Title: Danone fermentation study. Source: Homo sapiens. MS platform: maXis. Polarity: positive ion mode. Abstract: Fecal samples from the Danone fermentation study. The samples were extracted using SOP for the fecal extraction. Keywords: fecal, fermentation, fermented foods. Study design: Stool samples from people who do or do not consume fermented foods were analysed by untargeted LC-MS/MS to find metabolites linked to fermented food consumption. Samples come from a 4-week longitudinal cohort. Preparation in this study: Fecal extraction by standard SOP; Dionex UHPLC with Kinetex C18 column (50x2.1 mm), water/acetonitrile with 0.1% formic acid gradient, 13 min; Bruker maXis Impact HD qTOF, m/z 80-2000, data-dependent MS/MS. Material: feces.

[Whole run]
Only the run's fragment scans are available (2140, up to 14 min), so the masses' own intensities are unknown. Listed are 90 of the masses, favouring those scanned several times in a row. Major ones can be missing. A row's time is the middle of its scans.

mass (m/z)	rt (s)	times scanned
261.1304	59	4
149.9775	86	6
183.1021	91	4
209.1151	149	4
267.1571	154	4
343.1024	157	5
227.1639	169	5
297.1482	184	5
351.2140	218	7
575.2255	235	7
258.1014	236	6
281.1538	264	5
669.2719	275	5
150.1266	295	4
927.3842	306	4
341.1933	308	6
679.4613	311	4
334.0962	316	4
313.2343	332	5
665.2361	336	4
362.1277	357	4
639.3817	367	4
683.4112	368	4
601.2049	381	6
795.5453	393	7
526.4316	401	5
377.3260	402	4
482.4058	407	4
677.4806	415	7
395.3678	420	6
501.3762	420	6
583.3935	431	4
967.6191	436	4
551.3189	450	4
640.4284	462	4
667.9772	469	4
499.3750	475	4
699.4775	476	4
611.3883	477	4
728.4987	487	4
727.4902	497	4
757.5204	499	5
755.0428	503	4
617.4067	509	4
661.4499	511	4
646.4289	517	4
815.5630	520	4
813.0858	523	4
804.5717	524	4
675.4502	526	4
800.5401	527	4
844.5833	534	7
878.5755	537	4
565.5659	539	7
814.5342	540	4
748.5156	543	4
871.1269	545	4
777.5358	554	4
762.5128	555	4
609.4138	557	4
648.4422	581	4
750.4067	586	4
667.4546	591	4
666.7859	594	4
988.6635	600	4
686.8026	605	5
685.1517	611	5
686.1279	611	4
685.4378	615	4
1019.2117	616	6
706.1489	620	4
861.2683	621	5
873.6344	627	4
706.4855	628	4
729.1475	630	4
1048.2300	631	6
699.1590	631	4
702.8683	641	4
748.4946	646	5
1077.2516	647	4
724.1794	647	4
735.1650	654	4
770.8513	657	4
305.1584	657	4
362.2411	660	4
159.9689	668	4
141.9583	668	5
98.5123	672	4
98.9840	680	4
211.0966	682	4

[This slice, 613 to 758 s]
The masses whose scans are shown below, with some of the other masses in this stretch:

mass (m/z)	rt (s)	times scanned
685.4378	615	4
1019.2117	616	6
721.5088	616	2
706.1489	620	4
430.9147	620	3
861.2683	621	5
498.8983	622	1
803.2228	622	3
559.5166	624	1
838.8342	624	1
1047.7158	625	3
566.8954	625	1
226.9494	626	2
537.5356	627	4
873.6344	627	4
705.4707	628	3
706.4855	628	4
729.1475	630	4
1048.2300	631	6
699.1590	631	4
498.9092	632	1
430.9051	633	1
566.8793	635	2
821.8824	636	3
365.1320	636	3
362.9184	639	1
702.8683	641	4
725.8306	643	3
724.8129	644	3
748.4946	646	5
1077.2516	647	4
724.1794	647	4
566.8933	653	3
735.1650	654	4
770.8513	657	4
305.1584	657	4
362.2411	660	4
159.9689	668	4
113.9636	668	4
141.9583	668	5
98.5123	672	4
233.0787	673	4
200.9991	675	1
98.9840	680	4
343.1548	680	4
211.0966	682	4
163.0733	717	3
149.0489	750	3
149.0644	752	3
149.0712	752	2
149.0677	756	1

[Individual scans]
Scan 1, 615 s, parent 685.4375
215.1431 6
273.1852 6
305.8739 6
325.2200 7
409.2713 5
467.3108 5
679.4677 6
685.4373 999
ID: Ion formula probably C42H63NaO4P+. This ion alone may not settle the call.

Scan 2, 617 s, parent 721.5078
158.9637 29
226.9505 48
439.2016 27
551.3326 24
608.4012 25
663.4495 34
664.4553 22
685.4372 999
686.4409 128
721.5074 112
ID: Ion formula probably C44H70N2O4P+. This ion alone may not settle the call. Some main peaks are unassigned, so the spectrum may be mixed.

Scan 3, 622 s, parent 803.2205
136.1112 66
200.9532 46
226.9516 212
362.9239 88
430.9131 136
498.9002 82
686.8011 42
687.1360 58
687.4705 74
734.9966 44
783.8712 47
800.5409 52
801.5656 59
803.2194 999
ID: Fragments with one fitting formula: 136.1112 C9H14N+.

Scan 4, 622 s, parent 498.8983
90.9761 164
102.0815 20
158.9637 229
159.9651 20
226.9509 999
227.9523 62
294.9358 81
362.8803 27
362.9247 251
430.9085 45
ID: Reads as salt cluster ion. Confidence 0.80.

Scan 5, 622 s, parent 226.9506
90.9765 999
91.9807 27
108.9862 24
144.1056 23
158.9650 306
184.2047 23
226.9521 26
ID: Reads as salt cluster ion. Confidence 0.80.

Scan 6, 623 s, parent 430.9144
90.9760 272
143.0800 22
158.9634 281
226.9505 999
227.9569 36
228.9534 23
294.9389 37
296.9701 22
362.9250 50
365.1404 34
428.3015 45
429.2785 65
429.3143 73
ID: Reads as salt cluster ion. Confidence 0.80.

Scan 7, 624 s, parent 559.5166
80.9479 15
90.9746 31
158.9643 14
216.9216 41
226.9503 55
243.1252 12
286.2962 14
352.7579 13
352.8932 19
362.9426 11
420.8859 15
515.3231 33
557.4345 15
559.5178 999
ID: The ion is C34H68N2NaO2+. This ion alone may not settle the call.

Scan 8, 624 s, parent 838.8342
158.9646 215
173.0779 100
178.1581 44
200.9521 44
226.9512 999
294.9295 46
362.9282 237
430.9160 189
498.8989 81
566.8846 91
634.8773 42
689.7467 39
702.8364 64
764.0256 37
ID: Reads as salt cluster ion. Confidence 0.76.

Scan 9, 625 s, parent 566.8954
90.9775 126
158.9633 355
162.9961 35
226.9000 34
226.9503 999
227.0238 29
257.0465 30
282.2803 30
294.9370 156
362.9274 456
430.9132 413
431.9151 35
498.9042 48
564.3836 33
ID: Reads as inorganic or metal-containing ion. Confidence 0.80.

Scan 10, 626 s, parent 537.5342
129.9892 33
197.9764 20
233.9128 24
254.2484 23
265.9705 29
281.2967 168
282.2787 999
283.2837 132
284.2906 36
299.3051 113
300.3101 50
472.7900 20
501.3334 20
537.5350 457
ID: Tentatively N-[2-(hexadecanoylamino)ethyl]hexadecanamide, CCCCCCCCCCCCCCCC(=O)NCCNC(=O)CCCCCCCCCCCCCCC or a related isomer (C34H68N2O2, [M+H]+). This scan alone may not settle the call. Confidence 0.70.
Assigned peaks:
  282.2787: C18H36NO+
  299.3051: C18H39N2O+
  537.5350: precursor

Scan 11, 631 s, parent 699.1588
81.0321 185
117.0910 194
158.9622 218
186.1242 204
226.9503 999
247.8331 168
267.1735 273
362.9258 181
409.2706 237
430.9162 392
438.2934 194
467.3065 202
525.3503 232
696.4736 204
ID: Fragments with one fitting formula: 117.0910 C6H13O2+.

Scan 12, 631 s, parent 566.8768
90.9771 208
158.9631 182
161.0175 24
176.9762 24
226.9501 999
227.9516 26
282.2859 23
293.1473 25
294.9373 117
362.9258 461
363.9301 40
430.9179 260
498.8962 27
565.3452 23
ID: Reads as inorganic or metal-containing ion. Confidence 0.80.

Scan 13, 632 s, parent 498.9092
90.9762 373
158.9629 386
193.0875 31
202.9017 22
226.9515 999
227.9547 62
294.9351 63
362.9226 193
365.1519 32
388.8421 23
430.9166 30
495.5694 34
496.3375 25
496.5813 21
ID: Reads as inorganic or metal-containing ion. Confidence 0.80.

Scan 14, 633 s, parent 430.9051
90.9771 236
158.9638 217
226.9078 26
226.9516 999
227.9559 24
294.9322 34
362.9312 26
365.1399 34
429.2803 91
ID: Reads as inorganic or metal-containing ion. Confidence 0.80.

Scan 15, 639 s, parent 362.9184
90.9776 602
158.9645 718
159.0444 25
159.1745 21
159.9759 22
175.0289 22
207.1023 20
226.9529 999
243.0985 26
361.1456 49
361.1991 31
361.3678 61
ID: Reads as inorganic or metal-containing ion. Confidence 0.80.

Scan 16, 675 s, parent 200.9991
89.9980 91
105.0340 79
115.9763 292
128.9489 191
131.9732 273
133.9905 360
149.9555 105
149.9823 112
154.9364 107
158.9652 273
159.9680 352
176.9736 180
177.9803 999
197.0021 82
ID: Reads as inorganic or metal-containing ion. Confidence 0.65.

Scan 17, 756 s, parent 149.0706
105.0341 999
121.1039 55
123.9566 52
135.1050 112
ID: Likely formula C8H8N2O ([M+H]+, ion C8H9N2O+). Confidence 0.91.
Assigned peaks:
  105.0341: C7H5O+ (loss of CH4N2)
Structure candidates for C8H8N2O [M+H]+, most likely first:
  0.15 2-hydrazinylidene-1-phenylethanone, NN=CC(=O)c1ccccc1
  0.85 none of these

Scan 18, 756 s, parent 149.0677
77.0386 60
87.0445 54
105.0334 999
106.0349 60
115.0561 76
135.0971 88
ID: Fragments with one fitting formula: 87.0445 C4H7O2+.

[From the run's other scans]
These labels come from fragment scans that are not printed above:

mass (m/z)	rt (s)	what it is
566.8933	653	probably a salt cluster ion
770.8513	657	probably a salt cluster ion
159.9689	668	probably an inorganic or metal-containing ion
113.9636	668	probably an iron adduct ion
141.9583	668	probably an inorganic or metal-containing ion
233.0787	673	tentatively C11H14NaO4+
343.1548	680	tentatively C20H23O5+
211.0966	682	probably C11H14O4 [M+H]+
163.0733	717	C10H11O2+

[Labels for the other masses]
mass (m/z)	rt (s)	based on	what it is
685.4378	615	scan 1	tentatively C42H63NaO4P+
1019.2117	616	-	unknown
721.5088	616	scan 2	tentatively C44H70N2O4P+ (the spectrum may be mixed)
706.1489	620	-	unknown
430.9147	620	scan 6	probably a salt cluster ion
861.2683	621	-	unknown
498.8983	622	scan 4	probably a salt cluster ion
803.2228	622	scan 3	unknown
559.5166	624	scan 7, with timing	probably [M+Na]+ of the molecule that gives 537.5356 (tentatively N-[2-(hexadecanoylamino)ethyl]hexadecanamide or an isomer), usually a lab contaminant
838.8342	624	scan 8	probably a salt cluster ion
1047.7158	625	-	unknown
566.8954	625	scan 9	probably an inorganic or metal-containing ion
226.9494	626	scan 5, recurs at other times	probably a salt cluster ion (perhaps background, or a peak's tail)
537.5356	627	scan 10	tentatively N-[2-(hexadecanoylamino)ethyl]hexadecanamide or an isomer, C34H68N2O2 [M+H]+, usually a lab contaminant
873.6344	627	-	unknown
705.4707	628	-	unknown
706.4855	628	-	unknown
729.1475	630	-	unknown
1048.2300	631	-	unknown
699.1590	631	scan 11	unknown
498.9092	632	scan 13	probably an inorganic or metal-containing ion
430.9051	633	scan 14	probably an inorganic or metal-containing ion
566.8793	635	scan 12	probably an inorganic or metal-containing ion
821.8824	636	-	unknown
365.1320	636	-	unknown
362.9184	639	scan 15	probably an inorganic or metal-containing ion
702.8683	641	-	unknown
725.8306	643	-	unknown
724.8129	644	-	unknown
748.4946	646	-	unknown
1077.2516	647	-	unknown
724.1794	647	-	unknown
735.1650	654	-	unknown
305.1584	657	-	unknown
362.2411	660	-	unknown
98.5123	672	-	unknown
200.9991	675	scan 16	probably an inorganic or metal-containing ion
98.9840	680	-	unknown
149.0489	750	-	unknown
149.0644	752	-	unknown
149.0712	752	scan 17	probably C8H8N2O [M+H]+
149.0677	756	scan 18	unknown

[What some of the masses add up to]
- At 627 s, 2 masses probably come from one molecule, tentatively N-[2-(hexadecanoylamino)ethyl]hexadecanamide or an isomer (C34H68N2O2), usually a lab contaminant: 537.5356 [M+H]+ and 559.5166 [M+Na]+.